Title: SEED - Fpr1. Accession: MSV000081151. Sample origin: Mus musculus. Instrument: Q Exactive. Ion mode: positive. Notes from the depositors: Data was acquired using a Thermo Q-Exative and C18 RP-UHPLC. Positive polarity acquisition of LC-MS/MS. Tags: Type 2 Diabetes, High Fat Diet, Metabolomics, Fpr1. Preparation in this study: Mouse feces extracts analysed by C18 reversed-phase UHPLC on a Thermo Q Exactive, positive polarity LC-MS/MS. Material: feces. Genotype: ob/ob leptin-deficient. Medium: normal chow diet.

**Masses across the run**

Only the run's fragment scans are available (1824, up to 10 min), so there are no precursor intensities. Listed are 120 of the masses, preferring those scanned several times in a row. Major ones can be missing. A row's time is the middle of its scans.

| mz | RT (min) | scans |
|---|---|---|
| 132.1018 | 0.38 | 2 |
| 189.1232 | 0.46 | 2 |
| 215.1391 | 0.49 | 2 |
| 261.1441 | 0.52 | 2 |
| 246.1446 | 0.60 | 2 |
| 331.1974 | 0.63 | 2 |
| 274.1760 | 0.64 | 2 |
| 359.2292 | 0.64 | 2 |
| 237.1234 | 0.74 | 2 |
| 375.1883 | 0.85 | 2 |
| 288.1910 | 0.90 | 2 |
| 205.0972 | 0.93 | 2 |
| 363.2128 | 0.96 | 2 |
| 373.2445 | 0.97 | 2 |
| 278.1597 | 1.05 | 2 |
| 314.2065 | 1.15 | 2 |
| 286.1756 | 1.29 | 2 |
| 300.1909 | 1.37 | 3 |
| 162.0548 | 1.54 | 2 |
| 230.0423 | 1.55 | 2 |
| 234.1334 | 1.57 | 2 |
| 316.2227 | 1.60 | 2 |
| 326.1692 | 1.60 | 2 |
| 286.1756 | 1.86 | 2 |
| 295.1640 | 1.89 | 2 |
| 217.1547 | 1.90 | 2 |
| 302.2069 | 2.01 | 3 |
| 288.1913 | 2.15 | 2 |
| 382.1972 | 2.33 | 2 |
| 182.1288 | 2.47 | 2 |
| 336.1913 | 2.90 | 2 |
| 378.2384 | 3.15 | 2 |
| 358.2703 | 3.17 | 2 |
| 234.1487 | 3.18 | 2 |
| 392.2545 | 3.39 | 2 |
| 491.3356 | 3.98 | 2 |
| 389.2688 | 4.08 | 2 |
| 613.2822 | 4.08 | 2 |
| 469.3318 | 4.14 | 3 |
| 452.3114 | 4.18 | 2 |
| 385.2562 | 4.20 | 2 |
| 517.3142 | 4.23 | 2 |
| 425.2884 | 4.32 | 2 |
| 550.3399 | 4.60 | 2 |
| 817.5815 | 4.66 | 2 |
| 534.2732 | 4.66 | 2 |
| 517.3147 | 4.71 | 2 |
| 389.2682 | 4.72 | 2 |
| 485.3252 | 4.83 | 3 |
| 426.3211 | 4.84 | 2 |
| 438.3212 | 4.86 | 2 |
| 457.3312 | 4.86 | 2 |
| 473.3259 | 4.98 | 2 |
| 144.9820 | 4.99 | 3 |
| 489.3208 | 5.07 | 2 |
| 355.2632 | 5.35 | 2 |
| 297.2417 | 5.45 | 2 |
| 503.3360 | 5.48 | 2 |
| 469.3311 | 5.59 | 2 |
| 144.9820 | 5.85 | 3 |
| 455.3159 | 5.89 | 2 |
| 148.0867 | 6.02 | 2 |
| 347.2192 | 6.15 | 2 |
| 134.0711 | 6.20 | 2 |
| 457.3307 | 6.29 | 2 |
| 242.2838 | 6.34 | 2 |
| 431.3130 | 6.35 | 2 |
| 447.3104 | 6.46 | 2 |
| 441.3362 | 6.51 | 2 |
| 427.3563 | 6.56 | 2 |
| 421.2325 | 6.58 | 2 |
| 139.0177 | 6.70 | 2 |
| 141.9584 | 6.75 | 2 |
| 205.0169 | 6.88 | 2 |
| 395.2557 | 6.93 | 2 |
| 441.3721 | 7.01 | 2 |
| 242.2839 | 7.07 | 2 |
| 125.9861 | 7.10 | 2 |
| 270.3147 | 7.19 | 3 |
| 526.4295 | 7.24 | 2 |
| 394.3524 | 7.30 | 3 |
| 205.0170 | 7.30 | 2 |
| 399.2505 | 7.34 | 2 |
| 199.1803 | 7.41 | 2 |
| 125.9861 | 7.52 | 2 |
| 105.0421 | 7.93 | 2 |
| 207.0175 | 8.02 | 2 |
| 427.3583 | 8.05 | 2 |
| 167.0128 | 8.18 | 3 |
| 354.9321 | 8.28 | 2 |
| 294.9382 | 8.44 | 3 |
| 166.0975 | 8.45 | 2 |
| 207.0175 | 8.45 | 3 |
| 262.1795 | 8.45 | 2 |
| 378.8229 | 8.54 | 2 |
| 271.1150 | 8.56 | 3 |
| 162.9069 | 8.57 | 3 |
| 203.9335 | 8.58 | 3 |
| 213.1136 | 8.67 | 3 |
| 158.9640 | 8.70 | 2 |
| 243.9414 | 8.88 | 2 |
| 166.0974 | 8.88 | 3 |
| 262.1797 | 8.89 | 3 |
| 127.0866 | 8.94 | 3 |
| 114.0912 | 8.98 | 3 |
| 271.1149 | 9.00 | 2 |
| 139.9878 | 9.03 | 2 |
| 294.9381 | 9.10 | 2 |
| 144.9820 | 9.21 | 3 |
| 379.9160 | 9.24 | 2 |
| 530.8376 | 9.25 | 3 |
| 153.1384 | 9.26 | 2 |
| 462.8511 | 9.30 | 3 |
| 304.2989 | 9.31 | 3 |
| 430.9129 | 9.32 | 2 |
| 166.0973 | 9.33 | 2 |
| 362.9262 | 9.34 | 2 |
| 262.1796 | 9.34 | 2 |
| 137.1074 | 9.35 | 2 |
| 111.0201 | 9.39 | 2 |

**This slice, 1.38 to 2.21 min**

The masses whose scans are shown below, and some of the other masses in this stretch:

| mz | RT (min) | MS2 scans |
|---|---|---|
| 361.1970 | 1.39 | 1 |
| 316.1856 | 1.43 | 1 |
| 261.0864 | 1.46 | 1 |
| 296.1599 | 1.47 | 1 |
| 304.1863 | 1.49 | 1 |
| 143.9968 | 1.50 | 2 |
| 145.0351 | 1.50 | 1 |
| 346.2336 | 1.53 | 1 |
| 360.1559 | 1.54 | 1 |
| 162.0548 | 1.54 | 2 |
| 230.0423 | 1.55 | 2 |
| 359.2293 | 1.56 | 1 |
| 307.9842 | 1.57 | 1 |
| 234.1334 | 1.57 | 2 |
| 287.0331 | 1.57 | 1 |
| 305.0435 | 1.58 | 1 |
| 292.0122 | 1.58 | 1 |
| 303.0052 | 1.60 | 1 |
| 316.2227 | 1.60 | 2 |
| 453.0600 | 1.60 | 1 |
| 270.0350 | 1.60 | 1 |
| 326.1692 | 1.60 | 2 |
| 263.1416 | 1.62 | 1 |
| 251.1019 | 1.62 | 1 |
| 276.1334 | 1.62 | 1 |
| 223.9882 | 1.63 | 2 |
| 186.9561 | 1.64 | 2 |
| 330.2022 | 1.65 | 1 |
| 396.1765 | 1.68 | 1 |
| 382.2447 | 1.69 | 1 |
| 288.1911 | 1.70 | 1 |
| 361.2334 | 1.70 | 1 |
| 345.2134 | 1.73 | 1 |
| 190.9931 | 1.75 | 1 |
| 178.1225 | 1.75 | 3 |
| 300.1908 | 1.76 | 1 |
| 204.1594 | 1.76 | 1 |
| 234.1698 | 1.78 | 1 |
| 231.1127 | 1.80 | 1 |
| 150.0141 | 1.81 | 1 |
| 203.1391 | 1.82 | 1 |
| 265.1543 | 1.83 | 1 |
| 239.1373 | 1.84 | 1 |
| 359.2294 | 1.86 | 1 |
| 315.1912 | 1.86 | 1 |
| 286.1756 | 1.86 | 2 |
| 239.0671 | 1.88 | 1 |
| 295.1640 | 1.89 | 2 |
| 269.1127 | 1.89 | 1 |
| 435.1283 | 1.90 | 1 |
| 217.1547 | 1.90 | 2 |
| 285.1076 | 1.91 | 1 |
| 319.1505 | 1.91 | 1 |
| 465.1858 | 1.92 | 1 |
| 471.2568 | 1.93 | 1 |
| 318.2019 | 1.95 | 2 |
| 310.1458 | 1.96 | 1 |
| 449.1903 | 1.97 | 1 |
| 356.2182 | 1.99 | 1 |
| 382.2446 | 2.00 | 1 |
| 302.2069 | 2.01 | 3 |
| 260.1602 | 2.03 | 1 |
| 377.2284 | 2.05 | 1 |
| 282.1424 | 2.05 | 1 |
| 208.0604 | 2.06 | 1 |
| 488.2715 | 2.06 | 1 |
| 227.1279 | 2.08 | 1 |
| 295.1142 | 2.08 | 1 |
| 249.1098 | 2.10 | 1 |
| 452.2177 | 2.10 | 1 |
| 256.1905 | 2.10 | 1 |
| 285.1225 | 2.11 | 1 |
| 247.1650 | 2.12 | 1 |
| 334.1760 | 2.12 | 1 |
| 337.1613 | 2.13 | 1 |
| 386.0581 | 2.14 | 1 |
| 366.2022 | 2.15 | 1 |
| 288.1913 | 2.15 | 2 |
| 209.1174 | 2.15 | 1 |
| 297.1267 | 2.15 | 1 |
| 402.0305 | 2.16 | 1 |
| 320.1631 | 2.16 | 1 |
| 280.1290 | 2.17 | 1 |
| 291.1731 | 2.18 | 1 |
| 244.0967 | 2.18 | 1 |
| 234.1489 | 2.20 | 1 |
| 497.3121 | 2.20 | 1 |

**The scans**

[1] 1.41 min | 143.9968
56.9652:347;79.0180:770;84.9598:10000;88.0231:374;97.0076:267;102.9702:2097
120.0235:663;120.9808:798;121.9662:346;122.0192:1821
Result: Likely inorganic or metal-containing ion.

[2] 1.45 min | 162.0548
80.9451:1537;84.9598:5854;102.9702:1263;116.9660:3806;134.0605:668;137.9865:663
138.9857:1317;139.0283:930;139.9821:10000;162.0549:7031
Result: Likely magnesium adduct ion: MgC3H12N3OS+.

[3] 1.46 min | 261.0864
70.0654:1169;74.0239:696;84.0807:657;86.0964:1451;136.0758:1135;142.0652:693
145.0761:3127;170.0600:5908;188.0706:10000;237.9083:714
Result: [M+H]+ of C13H12N2O4, probably O=C(O)C1Cc2c([nH]c3ccccc23)C(C(=O)O)N1.
Ranked candidates for C13H12N2O4 [M+H]+: O=C(O)C1Cc2c([nH]c3ccccc23)C(C(=O)O)N1: 0.71; other: 0.29

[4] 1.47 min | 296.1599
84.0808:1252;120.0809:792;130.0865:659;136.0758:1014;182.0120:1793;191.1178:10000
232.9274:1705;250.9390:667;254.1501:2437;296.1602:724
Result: Losses from the precursor: C2H2O to 254.1501. Tentative composition C14H22N3O4+. This spectrum alone may not be enough to confirm it.

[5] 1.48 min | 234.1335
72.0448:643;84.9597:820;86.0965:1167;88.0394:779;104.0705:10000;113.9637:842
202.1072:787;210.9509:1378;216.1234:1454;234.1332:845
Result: Losses from the precursor: H2O to 216.1234. Tentatively Methyl pantothenate, COC(=O)CCNC(=O)C(O)C(C)(C)CO (C10H19NO5, [M+H]+). Class: Carboxylic acids and derivatives.
Ranked candidates for C10H19NO5 [M+H]+: Methyl pantothenate, COC(=O)CCNC(=O)C(O)C(C)(C)CO: 0.61; other: 0.39

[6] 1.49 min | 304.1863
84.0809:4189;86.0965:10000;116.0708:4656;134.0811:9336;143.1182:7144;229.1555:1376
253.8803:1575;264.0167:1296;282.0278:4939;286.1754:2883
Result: Likely formula C13H25N3O5 ([M+H]+, ion C13H26N3O5+).

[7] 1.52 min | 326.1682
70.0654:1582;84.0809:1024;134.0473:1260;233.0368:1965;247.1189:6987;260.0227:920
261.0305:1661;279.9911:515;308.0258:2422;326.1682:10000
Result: Likely formula C13H25N3O5 ([M+Na]+, ion C13H25N3NaO5+). Another ion of the same compound would help confirm this.

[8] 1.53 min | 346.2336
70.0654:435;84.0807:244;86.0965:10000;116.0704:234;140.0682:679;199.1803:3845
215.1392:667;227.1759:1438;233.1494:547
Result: [M+H]+ of C16H31N3O5; a weak lead is Leu-Leu-Thr, CC(C)CC(N)C(=O)NC(CC(C)C)C(=O)NC(C(=O)O)C(C)O or something close to it.

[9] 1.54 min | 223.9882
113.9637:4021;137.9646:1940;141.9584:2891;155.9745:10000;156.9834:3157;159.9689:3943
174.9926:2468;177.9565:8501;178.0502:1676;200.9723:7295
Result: Likely inorganic or metal-containing ion.

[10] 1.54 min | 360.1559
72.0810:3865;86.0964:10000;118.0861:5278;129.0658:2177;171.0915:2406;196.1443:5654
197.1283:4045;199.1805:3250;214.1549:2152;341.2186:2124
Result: Tentatively NCCCCCOc1cccc2c1C(=O)N(C1CCC(=O)NC1=O)C2=O (C18H21N3O5, [M+H]+).
Ranked candidates for C18H21N3O5 [M+H]+: NCCCCCOc1cccc2c1C(=O)N(C1CCC(=O)NC1=O)C2=O: 0.68; other: 0.32

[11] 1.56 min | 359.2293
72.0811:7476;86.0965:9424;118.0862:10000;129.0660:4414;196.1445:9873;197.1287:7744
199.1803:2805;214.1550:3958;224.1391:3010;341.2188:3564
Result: Likely formula C16H30N4O5 ([M+H]+, ion C16H31N4O5+).
Ranked candidates for C16H30N4O5 [M+H]+: Gln-Leu-Val, CC(C)CC(NC(=O)C(N)CCC(N)=O)C(=O)NC(C(=O)O)C(C)C: 0.12; Gln-Ile-Val, CCC(C)C(NC(=O)C(N)CCC(N)=O)C(=O)NC(C(=O)O)C(C)C: 0.08; other: 0.80

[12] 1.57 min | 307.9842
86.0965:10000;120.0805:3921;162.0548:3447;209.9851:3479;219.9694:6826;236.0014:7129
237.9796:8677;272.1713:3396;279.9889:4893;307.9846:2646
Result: Likely iron adduct ion: FeC11H10NO6+. This scan alone may not settle the call.

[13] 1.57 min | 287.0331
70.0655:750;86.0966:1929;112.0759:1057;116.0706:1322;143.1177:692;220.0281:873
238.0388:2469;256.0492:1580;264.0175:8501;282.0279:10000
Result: Low-mass fragments fit 112.0759 C6H10NO+, 86.0966 C5H12N+, 70.0655 C4H8N+. Possible markers: 86.0966 (leucine or isoleucine immonium).

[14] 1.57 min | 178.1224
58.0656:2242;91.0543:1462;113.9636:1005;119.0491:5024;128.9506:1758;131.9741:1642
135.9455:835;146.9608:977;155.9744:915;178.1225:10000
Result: Losses from the precursor: C3H9N to 119.0491. Ion formula C11H16NO+; adduct and structure open.

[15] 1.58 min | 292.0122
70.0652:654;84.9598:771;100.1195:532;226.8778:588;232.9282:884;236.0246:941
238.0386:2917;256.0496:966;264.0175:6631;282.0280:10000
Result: Likely metal adduct ion.

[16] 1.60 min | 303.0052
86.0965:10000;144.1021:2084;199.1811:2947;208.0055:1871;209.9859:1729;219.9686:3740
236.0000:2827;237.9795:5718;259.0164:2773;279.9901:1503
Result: Likely iron adduct ion: FeC12H11N2O4+. This scan alone may not settle the call.

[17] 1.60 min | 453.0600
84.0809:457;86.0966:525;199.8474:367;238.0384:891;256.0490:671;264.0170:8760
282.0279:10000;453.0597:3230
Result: Low-mass fragments fit 86.0966 C5H12N+. Ranked ion formulas (unconfirmed): C18H17N2O10S+, score 0.77. If right, neutral C18H16N2O10S, [M+H]+.

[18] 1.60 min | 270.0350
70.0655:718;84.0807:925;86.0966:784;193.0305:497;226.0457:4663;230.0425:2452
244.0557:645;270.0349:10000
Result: Losses from the precursor: CO2 to 226.0457. Ranked ion formulas (unconfirmed): C5H14NNaO8P+, score 0.46.

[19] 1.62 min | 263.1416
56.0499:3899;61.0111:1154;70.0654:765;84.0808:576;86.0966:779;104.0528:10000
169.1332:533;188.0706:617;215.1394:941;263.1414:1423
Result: Likely formula C11H22N2O3S ([M+H]+, ion C11H23N2O3S+). Class: Carboxylic acids and derivatives.

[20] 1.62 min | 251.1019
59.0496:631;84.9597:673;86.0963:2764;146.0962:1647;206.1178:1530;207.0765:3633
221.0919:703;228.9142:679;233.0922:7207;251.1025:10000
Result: Losses from the precursor: H2O to 233.0922. Ion formula C12H15N2O4+; adduct and structure open. This scan alone may not settle the call.

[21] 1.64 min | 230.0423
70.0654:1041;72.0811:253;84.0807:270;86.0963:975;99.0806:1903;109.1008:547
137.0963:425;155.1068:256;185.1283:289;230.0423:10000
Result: Tentative composition C10H9NNaO4+. Another ion of the same compound would help confirm this.

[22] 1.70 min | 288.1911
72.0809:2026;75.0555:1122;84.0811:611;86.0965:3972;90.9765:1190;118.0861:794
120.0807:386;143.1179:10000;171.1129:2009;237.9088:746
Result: Likely formula C13H25N3O4 ([M+H]+, ion C13H26N3O4+).
Ranked candidates for C13H25N3O4 [M+H]+: Gly-Ile-Val, CCC(C)C(NC(=O)CN)C(=O)NC(C(=O)O)C(C)C: 0.23; Gly-Leu-Val, CC(C)CC(NC(=O)CN)C(=O)NC(C(=O)O)C(C)C: 0.07; other: 0.70

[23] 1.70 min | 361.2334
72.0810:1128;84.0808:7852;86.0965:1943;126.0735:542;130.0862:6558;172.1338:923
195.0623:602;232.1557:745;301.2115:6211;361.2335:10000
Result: Likely formula C17H32N2O6 ([M+H]+, ion C17H33N2O6+).

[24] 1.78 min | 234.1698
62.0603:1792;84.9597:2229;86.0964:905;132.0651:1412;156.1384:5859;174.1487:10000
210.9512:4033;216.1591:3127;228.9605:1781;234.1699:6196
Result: Likely formula C11H23NO4 ([M+H]+, ion C11H24NO4+). Class: Carboxylic acids and derivatives.

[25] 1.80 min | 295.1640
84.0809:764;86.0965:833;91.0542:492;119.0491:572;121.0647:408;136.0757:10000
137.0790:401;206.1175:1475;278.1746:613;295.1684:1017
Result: [M+H]+ of C15H22N2O4: H-Tyr-Ile-OH, CCC(C)C(NC(=O)C(N)Cc1ccc(O)cc1)C(=O)O, or an isomer much like it. Class: Carboxylic acids and derivatives.
Ranked candidates for C15H22N2O4 [M+H]+: H-Tyr-Ile-OH, CCC(C)C(NC(=O)C(N)Cc1ccc(O)cc1)C(=O)O: 0.16; H-Tyr-Leu-OH, CC(C)CC(NC(=O)C(N)Cc1ccc(O)cc1)C(=O)O: 0.09; other: 0.75

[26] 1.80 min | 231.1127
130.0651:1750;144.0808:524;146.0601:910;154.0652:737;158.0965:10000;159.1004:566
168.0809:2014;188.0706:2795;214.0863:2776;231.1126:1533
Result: [M+H]+ of Tetrahydroharman-3-carboxylic acid (C13H14N2O2); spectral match. CC1NC(C(=O)O)Cc2c1[nH]c1ccccc21

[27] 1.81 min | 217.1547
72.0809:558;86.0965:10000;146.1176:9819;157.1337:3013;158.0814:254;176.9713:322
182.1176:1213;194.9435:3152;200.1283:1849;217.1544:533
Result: Likely formula C10H20N2O3 ([M+H]+, ion C10H21N2O3+). Class: Carboxylic acids and derivatives.

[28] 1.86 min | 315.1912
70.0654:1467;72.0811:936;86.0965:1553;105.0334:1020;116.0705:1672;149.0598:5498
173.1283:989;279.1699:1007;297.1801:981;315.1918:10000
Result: Tentative composition C15H27N2O5+.

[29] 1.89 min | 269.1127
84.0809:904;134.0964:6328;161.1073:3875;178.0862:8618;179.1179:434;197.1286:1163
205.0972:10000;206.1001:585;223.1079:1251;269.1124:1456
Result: Likely formula C12H16N2O5 ([M+H]+, ion C12H17N2O5+). Class: Carboxylic acids and derivatives.
Ranked candidates for C12H16N2O5 [M+H]+: NC(CCCCn1c(C=O)ccc1C(=O)O)C(=O)O (in silico): 0.18; other: 0.82

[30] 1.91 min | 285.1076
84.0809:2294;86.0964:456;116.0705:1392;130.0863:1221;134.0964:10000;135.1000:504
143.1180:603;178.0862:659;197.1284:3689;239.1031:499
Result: Formula only (level 4): C12H16N2O6, [M+H]+.

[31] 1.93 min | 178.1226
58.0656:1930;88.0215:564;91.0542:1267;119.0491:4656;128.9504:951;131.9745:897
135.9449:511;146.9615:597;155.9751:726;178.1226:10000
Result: Ion formula C11H16NO+; adduct and structure open.
Ranked candidates for C11H16NO [M]+: (2-formylphenyl)methyl-trimethylazanium, C[N+](C)(C)Cc1ccccc1C=O: 0.28; trimethyl(phenacyl)azanium, C[N+](C)(C)CC(=O)c1ccccc1: 0.17; (3-formylphenyl)methyl-trimethylazanium, C[N+](C)(C)Cc1cccc(C=O)c1: 0.11; (4-formylphenyl)methyl-trimethylazanium, C[N+](C)(C)Cc1ccc(C=O)cc1: 0.07; other: 0.37

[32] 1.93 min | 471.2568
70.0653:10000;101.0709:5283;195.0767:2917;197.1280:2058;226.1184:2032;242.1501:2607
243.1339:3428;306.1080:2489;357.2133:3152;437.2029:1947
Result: Likely formula C20H34N6O7 ([M+H]+, ion C20H35N6O7+).
Ranked candidates for C20H34N6O7 [M+H]+: CC(C)CC(NC(=O)C(CCC(N)=O)NC(=O)C1CCCN1C(=O)C(N)CC(N)=O)C(=O)O (in silico): 0.09; CCC(C)C(NC(=O)C(CCC(N)=O)NC(=O)C1CCCN1C(=O)C(N)CC(N)=O)C(=O)O (in silico): 0.04; other: 0.87

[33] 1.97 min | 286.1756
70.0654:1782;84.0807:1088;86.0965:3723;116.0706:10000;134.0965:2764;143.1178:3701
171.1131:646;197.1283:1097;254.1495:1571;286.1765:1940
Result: Likely formula C13H23N3O4 ([M+H]+, ion C13H24N3O4+). Class: Carboxylic acids and derivatives.
Ranked candidates for C13H23N3O4 [M+H]+: Gly-Ile-Pro, CCC(C)C(NC(=O)CN)C(=O)N1CCCC1C(=O)O: 0.24; other: 0.76

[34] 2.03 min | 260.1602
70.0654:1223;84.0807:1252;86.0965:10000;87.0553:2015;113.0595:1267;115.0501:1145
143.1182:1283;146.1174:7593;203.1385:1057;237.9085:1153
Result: Likely formula C11H21N3O4 ([M+H]+, ion C11H22N3O4+).

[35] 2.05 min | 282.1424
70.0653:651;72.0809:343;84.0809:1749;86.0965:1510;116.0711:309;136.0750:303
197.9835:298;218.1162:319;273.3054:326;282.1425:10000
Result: Elutes with scan 34, and together they fit one molecule, C11H21N3O4, as [M+H]+ there and [M+Na]+ here. That would make the ion C11H21N3NaO4+.

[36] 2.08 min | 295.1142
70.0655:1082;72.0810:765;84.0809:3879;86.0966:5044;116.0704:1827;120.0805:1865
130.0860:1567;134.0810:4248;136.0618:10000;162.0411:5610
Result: Likely formula C11H14N6O4 ([M+H]+, ion C11H15N6O4+).
Ranked candidates for C11H14N6O4 [M+H]+: COC(=O)C(NC(=O)Nc1ncnc2nc[nH]c12)C(C)O (in silico): 0.21; other: 0.79

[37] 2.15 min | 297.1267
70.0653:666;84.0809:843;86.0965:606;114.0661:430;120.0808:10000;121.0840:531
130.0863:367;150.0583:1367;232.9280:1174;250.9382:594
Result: [M+H]+ of C14H20N2O3S: H-Phe-Met-OH, CSCCC(NC(=O)C(N)Cc1ccccc1)C(=O)O, or an isomer much like it. Class: Carboxylic acids and derivatives.

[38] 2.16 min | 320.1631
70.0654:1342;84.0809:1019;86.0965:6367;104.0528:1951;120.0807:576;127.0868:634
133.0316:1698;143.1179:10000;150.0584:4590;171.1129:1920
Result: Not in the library, but it fragments like Leu-met (CSCCC(NC(=O)C(N)CC(C)C)C(=O)O) offset by +57.0215 = +C2H3NO. (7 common, 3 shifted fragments) Formula C13H25N3O4S, [M+H]+. The scaffold is a hypothesis.

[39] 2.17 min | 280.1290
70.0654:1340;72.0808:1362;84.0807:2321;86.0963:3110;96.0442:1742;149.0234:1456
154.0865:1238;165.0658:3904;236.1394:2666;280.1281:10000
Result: C13H18N3O4+ fits the precursor's mass; [M+H]+ of C13H17N3O4. Structure not assigned.

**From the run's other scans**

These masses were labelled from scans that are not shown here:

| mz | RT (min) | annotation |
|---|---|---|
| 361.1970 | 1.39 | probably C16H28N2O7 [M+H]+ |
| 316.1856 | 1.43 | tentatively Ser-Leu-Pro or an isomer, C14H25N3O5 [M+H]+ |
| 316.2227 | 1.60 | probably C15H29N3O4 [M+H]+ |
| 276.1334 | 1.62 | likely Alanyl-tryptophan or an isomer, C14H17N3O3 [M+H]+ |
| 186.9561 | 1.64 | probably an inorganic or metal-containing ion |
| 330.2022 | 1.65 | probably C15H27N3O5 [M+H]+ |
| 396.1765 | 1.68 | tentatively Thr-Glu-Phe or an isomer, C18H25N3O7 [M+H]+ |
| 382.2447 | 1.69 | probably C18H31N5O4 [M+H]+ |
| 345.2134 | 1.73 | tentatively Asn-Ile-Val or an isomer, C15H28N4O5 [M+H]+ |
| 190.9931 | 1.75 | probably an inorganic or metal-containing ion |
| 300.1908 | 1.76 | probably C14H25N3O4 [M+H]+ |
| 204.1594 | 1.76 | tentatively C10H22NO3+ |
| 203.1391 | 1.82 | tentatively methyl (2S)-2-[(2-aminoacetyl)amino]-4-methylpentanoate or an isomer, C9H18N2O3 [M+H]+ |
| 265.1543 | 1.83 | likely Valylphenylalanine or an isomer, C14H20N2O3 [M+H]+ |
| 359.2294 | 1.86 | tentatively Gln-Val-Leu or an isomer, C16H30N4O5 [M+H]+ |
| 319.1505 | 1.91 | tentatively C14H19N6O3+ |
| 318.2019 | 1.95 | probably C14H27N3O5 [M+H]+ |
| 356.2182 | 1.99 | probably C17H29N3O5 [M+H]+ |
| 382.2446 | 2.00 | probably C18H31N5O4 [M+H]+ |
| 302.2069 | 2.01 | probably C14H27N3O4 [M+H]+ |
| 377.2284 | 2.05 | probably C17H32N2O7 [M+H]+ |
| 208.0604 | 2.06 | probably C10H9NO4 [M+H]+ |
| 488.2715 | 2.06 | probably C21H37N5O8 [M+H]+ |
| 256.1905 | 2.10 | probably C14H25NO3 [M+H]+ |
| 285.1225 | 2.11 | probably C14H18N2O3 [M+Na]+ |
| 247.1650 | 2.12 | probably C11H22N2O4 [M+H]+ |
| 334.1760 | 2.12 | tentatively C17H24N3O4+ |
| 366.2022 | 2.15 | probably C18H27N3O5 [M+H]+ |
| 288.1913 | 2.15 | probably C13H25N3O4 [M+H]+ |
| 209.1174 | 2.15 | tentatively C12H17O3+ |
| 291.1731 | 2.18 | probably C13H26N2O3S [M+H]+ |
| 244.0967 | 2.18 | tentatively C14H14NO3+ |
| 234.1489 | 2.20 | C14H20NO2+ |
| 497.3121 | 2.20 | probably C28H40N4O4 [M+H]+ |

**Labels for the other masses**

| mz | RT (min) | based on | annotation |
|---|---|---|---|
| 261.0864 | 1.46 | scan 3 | likely O=C(O)C1Cc2c([nH]c3ccccc23)C(C(=O)O)N1, C13H12N2O4 [M+H]+ |
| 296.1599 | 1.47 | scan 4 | tentatively C14H22N3O4+ |
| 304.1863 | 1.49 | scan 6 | probably C13H25N3O5 [M+H]+ |
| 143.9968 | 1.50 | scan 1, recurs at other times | probably an inorganic or metal-containing ion (perhaps background, or a peak's tail) |
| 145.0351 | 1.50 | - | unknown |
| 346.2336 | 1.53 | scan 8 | tentatively Leu-Leu-Thr or an isomer, C16H31N3O5 [M+H]+ |
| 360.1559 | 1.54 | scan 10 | tentatively NCCCCCOc1cccc2c1C(=O)N(C1CCC(=O)NC1=O)C2=O, C18H21N3O5 [M+H]+ |
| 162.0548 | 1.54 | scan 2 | probably a magnesium adduct ion |
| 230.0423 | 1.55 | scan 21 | tentatively C10H9NNaO4+ |
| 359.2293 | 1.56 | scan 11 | probably C16H30N4O5 [M+H]+ |
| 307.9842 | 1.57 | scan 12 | probably an iron adduct ion |
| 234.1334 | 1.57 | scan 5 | tentatively Methyl pantothenate, C10H19NO5 [M+H]+ |
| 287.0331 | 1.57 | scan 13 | unknown |
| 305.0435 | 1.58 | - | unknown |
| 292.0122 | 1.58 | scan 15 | probably a metal adduct ion |
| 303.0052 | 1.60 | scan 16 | probably an iron adduct ion |
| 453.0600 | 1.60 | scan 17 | unknown |
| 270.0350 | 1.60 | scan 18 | unknown |
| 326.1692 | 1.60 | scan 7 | probably C13H25N3O5 [M+Na]+ |
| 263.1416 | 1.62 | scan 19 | probably C11H22N2O3S [M+H]+ |
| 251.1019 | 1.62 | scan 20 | probably C12H15N2O4+ |
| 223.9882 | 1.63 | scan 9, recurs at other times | probably an inorganic or metal-containing ion (perhaps background, or a peak's tail) |
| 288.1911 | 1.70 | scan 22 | probably C13H25N3O4 [M+H]+ |
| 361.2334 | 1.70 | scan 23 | probably C17H32N2O6 [M+H]+ |
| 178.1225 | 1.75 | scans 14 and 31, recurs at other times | probably C11H16NO+ (perhaps background, or a peak's tail) |
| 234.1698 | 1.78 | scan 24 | probably C11H23NO4 [M+H]+ |
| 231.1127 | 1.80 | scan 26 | putatively Tetrahydroharman-3-carboxylic acid, C13H14N2O2 [M+H]+ |
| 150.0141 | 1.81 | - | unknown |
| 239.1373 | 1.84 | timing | probably [M+Na]+ of the molecule that gives 217.1547 (C10H20N2O3) |
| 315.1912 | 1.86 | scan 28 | tentatively C15H27N2O5+ |
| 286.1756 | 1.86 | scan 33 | probably C13H23N3O4 [M+H]+ |
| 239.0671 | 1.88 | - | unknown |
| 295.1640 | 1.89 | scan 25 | H-Tyr-Ile-OH or an isomer, C15H22N2O4 [M+H]+ |
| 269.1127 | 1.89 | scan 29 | probably C12H16N2O5 [M+H]+ |
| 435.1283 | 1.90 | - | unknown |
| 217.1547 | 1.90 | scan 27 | probably C10H20N2O3 [M+H]+ |
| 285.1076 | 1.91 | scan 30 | probably C12H16N2O6 [M+H]+ |
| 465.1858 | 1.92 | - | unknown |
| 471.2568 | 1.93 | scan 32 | probably C20H34N6O7 [M+H]+ |
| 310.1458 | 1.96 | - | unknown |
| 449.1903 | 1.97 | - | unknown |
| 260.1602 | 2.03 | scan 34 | probably C11H21N3O4 [M+H]+ |
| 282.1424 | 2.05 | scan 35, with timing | probably [M+Na]+ of the molecule that gives 260.1602 (C11H21N3O4) |
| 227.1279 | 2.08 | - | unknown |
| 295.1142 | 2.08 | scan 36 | probably C11H14N6O4 [M+H]+ |
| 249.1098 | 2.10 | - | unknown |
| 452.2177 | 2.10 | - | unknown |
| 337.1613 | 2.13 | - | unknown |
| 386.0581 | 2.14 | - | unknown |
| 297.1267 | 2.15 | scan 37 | H-Phe-Met-OH or an isomer, C14H20N2O3S [M+H]+ |
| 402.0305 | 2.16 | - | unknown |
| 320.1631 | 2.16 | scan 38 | probably C13H25N3O4S [M+H]+ |
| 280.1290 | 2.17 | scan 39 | probably C13H17N3O4 [M+H]+ |

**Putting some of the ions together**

- At 1.90 min, 2 masses probably come from one molecule, C10H20N2O3: 217.1547 [M+H]+ and 239.1373 [M+Na]+.
- At 2.03 min, 2 masses probably come from one molecule, C11H21N3O4: 260.1602 [M+H]+ and 282.1424 [M+Na]+.